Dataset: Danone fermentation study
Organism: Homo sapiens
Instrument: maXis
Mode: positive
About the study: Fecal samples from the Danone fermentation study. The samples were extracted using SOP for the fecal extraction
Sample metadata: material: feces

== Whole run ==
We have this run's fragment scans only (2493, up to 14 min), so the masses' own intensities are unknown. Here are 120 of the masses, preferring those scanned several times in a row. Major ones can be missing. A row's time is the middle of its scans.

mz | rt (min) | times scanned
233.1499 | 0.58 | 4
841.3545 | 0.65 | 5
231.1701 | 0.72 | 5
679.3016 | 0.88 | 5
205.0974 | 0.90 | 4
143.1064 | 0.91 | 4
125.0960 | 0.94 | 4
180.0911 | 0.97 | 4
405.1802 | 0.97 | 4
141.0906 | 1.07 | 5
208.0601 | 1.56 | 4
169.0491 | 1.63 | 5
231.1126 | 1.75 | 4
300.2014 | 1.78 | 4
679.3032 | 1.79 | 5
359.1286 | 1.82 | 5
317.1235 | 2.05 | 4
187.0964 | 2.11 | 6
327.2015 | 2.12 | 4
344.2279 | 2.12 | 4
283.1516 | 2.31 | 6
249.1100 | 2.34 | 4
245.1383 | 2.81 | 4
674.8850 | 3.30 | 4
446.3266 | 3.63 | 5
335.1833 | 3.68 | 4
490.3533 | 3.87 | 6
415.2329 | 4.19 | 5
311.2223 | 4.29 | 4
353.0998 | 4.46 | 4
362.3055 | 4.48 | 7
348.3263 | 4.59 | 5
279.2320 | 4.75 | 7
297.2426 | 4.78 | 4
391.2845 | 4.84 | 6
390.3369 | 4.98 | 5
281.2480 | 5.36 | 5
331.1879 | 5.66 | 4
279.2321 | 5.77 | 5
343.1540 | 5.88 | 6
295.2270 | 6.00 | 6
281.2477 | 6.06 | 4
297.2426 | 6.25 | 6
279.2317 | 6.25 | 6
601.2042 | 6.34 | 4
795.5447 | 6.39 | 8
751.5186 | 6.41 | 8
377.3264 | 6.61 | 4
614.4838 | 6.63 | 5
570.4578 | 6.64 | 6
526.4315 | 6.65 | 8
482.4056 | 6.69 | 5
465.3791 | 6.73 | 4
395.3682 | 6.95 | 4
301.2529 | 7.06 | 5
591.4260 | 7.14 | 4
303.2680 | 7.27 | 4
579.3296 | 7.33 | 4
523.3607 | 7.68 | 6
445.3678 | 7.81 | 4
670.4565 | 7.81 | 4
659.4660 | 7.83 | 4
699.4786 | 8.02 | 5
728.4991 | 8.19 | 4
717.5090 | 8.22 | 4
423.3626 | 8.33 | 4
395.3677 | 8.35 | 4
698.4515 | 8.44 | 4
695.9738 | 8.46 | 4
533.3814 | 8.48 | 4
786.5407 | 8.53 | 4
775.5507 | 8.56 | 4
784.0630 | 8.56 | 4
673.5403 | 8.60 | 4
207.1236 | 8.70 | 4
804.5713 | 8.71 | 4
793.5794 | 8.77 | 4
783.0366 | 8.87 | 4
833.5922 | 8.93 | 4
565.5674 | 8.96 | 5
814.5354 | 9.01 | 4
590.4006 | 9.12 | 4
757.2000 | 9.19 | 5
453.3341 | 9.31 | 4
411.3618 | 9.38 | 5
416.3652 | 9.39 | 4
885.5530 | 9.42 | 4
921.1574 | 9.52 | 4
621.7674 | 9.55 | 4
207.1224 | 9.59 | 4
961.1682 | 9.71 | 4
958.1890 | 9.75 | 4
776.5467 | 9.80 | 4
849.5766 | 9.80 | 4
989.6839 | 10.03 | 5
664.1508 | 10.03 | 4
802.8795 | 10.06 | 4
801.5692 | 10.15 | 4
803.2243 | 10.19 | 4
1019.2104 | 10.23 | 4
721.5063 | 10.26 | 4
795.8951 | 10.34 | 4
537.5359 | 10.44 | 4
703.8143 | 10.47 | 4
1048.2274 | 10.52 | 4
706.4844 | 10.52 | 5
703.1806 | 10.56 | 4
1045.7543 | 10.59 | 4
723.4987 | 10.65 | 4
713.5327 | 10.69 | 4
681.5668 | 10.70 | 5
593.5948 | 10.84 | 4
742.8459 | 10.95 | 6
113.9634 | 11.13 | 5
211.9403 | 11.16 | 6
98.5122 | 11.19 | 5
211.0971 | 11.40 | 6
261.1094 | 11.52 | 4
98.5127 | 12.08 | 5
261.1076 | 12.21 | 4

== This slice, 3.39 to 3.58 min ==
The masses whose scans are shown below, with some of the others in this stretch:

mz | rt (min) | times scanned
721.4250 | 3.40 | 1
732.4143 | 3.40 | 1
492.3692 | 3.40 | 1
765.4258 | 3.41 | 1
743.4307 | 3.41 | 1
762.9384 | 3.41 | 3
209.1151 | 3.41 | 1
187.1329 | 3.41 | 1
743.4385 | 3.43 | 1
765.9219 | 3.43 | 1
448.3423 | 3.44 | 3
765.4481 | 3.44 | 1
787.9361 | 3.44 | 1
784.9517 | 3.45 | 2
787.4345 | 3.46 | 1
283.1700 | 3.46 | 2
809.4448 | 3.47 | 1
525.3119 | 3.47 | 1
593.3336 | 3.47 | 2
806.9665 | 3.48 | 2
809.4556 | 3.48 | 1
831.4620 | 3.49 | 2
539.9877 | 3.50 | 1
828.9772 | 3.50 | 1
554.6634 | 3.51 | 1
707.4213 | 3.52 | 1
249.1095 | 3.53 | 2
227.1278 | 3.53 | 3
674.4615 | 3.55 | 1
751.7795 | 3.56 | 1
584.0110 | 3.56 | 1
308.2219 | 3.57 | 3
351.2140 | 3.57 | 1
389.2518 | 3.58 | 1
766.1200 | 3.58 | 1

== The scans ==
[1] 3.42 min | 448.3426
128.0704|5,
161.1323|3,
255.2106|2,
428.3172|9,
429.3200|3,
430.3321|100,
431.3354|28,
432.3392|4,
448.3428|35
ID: The ion is C27H46NO4+. (p = 1.00). Class: Steroids and steroid derivatives.
Fragment ions:
128.0704 = C6H10NO2+
430.3321 = C27H44NO3+ loss of H2O
448.3428 = precursor

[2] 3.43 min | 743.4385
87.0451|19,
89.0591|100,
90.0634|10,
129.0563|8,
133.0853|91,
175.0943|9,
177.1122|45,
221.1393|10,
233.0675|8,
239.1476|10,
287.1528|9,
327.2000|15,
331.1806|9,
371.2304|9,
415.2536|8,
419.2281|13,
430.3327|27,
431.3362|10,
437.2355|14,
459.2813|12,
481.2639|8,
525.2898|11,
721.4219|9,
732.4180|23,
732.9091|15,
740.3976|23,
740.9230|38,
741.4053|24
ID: By mass alone: 133.0853 C6H13O3+, 89.0591 C4H9O2+. Possible markers: 133.0853 (polyethylene glycol unit), 89.0591 (polyethylene glycol unit).

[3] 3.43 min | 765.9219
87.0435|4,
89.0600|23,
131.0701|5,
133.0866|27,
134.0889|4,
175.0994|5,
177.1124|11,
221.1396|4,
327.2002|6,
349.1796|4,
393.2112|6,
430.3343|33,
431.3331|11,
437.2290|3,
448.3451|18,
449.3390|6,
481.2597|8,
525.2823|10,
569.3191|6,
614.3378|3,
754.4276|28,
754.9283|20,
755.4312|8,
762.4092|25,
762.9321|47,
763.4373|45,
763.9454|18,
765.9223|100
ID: By mass alone: 131.0701 C6H11O3+, 89.0600 C4H9O2+, 87.0435 C4H7O2+. Possible markers: 89.0600 (polyethylene glycol unit).

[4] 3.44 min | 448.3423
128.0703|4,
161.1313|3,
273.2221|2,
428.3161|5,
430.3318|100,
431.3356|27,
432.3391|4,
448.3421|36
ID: The ion is C27H46NO4+. (p = 1.00). Class: Steroids and steroid derivatives.
Fragment ions:
430.3318 = C27H44NO3+ loss of H2O
448.3421 = precursor

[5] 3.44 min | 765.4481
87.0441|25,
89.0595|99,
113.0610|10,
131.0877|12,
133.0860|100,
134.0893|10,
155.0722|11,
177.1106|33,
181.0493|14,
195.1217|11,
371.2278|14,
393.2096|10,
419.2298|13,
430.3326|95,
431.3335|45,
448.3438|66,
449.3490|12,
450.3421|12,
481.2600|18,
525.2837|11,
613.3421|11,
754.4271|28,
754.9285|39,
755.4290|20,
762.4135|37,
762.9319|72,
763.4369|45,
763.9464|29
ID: By mass alone: 133.0860 C6H13O3+, 89.0595 C4H9O2+, 87.0441 C4H7O2+. Possible markers: 133.0860 (polyethylene glycol unit), 89.0595 (polyethylene glycol unit).

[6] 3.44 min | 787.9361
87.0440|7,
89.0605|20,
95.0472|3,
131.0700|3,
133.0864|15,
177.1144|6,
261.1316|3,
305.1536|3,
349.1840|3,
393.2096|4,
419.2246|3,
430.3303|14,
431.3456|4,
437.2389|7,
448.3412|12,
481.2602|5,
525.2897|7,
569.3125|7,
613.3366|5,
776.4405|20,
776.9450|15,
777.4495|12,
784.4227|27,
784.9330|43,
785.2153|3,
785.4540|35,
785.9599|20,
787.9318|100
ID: By mass alone: 131.0700 C6H11O3+, 87.0440 C4H7O2+.

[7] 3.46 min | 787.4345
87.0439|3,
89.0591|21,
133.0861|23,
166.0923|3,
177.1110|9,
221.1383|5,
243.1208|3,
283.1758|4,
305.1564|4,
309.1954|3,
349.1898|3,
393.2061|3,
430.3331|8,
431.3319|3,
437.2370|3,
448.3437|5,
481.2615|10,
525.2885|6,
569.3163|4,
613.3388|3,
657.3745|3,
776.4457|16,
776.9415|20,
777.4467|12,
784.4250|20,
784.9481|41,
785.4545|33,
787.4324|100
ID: By mass alone: 133.0861 C6H13O3+, 89.0591 C4H9O2+, 87.0439 C4H7O2+. Possible markers: 133.0861 (polyethylene glycol unit), 89.0591 (polyethylene glycol unit).

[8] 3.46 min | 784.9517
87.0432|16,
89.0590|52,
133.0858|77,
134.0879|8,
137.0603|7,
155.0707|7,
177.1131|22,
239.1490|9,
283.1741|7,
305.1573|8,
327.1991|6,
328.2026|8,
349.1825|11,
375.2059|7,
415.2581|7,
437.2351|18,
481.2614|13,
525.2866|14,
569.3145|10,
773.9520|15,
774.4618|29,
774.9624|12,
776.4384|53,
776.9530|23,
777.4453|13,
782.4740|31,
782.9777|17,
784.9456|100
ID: By mass alone: 133.0858 C6H13O3+, 89.0590 C4H9O2+. Possible markers: 133.0858 (polyethylene glycol unit), 89.0590 (polyethylene glycol unit).

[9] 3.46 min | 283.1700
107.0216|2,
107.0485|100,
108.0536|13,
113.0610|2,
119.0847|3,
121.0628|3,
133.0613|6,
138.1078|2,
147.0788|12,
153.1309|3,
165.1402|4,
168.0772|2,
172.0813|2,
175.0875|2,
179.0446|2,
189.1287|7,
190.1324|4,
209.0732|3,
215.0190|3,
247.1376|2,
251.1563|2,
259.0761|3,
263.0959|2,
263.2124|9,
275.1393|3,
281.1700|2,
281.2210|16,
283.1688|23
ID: The ion is C19H23O2+. This scan alone may not settle the call. (p = 0.95).
Fragment ions:
107.0485 = C7H7O+
283.1688 = precursor

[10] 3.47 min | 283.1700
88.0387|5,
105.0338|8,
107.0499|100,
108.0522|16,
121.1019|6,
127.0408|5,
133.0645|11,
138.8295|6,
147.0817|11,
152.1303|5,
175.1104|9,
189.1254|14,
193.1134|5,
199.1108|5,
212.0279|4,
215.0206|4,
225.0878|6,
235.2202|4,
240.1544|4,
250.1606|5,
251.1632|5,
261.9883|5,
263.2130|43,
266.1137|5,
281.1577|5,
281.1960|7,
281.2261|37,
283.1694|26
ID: The ion is C19H23O2+. This scan alone may not settle the call.

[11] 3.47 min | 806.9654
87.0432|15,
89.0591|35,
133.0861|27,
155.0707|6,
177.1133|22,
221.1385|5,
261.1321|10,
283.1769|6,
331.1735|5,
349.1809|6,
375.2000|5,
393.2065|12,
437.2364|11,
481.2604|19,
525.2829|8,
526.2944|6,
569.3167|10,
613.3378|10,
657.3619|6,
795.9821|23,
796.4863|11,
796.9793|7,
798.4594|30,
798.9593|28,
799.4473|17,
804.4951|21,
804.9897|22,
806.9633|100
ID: By mass alone: 133.0861 C6H13O3+, 89.0591 C4H9O2+. Possible markers: 133.0861 (polyethylene glycol unit), 89.0591 (polyethylene glycol unit).

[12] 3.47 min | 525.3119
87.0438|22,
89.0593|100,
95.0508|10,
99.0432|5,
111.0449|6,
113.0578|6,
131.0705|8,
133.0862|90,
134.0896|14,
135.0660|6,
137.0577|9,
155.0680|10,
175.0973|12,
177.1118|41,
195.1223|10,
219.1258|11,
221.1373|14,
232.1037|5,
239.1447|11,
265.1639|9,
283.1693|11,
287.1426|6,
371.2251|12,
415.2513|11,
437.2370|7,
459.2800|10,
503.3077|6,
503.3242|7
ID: By mass alone: 135.0660 C6H7N4+, 133.0862 C6H13O3+, 131.0705 C6H11O3+, 89.0593 C4H9O2+, 87.0438 C4H7O2+. Possible markers: 133.0862 (polyethylene glycol unit), 89.0593 (polyethylene glycol unit).

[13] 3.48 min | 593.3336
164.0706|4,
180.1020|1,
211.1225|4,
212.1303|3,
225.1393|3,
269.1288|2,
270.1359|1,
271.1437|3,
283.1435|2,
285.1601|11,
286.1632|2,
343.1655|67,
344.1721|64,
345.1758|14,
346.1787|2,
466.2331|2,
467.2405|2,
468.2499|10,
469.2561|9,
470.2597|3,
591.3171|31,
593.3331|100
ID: C33H45N4O6+; most likely C33H44N4O6 as [M+H]+. No structure assigned. (p = 0.86). Class: Tetrapyrroles and derivatives.
Fragment ions:
164.0706 = C9H10NO2+
211.1225 = C14H15N2+
271.1437 = C16H19N2O2+
285.1601 = C17H21N2O2+
343.1655 = C19H23N2O4+
344.1721 = C19H24N2O4+•
593.3331 = precursor
Candidates for C33H44N4O6 [M+H]+, with the chance of each:
CCC1=C(C)C(=O)NC1CC1=NC(=Cc2[nH]c(CC3NC(=O)C(CC)C3C)c(C)c2CCC(=O)O)C(CCC(=O)O)=C1C (in silico): 0.12
CCC=C(C)C(Cc1[nH]c(C=C2N=C(CC3NC(=O)C(C)=C3CC)C(C)=C2CCC(=O)O)c(CCC(=O)O)c1C)NC=O: 0.04
none of these: 0.84

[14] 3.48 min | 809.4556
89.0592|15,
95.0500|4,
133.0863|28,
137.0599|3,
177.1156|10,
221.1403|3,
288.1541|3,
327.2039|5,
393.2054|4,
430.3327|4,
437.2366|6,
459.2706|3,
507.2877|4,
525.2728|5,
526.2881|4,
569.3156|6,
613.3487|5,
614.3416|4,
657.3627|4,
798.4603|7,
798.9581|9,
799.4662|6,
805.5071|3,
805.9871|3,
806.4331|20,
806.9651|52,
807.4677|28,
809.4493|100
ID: By mass alone: 137.0599 C8H9O2+, 89.0592 C4H9O2+. Possible markers: 89.0592 (polyethylene glycol unit).

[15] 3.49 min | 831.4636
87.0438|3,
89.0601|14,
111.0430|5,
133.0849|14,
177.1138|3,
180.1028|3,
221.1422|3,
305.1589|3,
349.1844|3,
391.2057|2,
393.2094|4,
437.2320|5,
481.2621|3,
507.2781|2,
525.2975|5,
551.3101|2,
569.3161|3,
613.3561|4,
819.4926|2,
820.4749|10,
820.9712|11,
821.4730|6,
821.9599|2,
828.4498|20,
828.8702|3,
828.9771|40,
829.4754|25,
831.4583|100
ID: By mass alone: 89.0601 C4H9O2+, 87.0438 C4H7O2+. Possible markers: 89.0601 (polyethylene glycol unit).

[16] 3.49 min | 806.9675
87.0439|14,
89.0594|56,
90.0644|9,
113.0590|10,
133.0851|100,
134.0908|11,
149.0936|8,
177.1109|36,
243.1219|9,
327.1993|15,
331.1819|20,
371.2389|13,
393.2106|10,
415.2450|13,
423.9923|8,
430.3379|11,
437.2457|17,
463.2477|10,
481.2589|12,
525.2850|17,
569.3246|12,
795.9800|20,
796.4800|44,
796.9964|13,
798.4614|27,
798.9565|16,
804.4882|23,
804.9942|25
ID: By mass alone: 89.0594 C4H9O2+, 87.0439 C4H7O2+. Possible markers: 89.0594 (polyethylene glycol unit).

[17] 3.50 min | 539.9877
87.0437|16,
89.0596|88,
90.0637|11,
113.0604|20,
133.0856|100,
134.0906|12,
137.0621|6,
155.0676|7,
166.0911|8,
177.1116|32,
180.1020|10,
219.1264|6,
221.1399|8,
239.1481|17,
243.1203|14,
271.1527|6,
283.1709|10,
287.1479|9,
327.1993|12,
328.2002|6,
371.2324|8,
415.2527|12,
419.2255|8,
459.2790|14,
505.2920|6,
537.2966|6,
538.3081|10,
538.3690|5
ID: By mass alone: 133.0856 C6H13O3+, 89.0596 C4H9O2+, 87.0437 C4H7O2+. Possible markers: 133.0856 (polyethylene glycol unit), 89.0596 (polyethylene glycol unit).

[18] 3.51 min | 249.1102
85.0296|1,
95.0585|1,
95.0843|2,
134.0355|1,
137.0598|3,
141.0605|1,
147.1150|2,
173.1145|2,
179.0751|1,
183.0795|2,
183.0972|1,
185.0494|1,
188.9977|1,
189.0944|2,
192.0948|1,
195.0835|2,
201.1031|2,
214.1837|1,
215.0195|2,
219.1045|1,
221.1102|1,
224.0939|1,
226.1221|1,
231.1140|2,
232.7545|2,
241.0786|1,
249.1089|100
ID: Tentative composition C12H18NaO4+. This scan alone may not settle the call.

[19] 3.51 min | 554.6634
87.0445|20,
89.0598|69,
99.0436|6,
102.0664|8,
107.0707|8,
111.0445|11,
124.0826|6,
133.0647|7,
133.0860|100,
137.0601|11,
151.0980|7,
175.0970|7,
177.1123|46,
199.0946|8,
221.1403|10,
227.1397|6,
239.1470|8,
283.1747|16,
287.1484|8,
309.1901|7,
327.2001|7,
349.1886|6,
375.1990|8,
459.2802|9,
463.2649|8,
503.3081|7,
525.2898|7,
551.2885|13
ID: By mass alone: 151.0980 C7H11N4+, 133.0860 C6H13O3+, 102.0664 C3H8N3O+, 99.0436 C5H7O2+, 89.0598 C4H9O2+. Possible markers: 133.0860 (polyethylene glycol unit), 89.0598 (polyethylene glycol unit).

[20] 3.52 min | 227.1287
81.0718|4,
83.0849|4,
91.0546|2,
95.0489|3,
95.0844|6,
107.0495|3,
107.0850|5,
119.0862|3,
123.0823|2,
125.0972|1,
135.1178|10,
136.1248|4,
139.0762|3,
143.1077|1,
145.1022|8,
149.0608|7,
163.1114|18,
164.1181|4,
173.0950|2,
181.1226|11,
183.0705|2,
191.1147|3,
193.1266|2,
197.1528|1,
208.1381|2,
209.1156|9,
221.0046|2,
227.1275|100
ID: Losses from the precursor: CH2O2 to 181.1226, CH2O2 + H2O to 163.1114, C6H10O4 to 81.0718. By mass alone: 163.1114 C11H15O+, 107.0850 C8H11+, 107.0495 C7H7O+, 95.0489 C6H7O+, 91.0546 C7H7+, 83.0849 C6H11+.

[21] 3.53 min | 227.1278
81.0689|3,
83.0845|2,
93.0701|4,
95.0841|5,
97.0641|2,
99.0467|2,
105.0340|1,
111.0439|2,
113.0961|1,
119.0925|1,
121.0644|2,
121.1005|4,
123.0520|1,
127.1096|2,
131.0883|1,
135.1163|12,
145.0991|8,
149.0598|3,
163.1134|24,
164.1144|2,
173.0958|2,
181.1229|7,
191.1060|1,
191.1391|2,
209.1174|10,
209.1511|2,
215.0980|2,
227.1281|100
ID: C12H19O4+; most likely C12H18O4 as [M+H]+. No structure assigned. This scan alone may not settle the call. (p = 0.85).
Fragment ions:
81.0689 = C6H9+
83.0845 = C6H11+
93.0701 = C7H9+
97.0641 = C6H9O+
105.0340 = C7H5O+
111.0439 = C6H7O2+
113.0961 = C7H13O+
121.0644 = C8H9O+
121.1005 = C9H13+
135.1163 = C10H15+ loss of C2H4O4
149.0598 = C9H9O2+
173.0958 = C12H13O+ loss of 3 H2O
181.1229 = C11H17O2+ loss of CH2O2
191.1060 = C12H15O2+ loss of 2 H2O
209.1174 = C12H17O3+ loss of H2O
227.1281 = precursor

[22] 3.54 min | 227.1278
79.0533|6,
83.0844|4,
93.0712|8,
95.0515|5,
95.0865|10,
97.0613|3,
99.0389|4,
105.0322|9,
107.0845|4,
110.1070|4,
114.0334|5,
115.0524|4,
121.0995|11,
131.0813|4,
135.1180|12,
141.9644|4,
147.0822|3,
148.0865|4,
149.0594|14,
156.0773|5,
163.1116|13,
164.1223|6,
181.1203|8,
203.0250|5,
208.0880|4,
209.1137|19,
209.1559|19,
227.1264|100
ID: The ion is C12H19O4+.

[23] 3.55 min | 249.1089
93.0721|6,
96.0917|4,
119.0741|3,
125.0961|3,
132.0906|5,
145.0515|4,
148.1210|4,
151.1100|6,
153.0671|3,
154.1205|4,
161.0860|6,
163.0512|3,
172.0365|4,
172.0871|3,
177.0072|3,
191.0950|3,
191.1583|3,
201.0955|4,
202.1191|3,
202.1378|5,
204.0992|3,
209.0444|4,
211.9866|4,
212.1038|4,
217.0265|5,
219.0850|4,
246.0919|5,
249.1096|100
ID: Comes out with scan 21, and the two masses fit one molecule, C12H18O4, as [M+H]+ there and [M+Na]+ here. That would make the ion C12H18NaO4+.

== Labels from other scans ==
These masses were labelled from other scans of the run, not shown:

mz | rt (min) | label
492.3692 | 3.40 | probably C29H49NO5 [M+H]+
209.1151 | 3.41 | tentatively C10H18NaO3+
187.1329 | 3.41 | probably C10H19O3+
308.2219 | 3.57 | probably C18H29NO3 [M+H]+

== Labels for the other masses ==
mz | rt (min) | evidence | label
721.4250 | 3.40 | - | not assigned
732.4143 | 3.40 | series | likely an ethoxylated polymer, in a series with steps of C2H4O
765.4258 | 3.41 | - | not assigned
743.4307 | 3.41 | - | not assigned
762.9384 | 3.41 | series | likely an ethoxylated polymer, in a series with steps of C2H4O
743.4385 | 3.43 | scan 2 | not assigned
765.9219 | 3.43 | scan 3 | not assigned
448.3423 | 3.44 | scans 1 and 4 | C27H46NO4+
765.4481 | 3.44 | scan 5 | not assigned
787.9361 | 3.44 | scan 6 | not assigned
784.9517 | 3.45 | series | likely an ethoxylated polymer, in a series with steps of C2H4O
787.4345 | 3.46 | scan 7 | not assigned
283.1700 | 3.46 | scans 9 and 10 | probably C19H23O2+
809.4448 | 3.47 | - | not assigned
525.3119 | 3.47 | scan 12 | not assigned
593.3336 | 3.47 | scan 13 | probably C33H44N4O6 [M+H]+
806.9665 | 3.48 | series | likely an ethoxylated polymer, in a series with steps of C2H4O
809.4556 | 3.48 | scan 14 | not assigned
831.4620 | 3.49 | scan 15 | not assigned
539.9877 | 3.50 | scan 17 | not assigned
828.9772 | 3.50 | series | likely an ethoxylated polymer, in a series with steps of C2H4O
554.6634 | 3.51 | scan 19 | not assigned
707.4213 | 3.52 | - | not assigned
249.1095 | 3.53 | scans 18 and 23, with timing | probably [M+Na]+ of the molecule that gives 227.1278 (C12H18O4)
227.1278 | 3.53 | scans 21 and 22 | probably C12H18O4 [M+H]+
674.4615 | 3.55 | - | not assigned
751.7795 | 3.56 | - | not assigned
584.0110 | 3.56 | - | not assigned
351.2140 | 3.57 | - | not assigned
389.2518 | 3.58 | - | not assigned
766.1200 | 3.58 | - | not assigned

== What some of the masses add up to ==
- At 3.53 min, 2 masses probably come from one molecule, C12H18O4: 227.1278 [M+H]+ and 249.1095 [M+Na]+.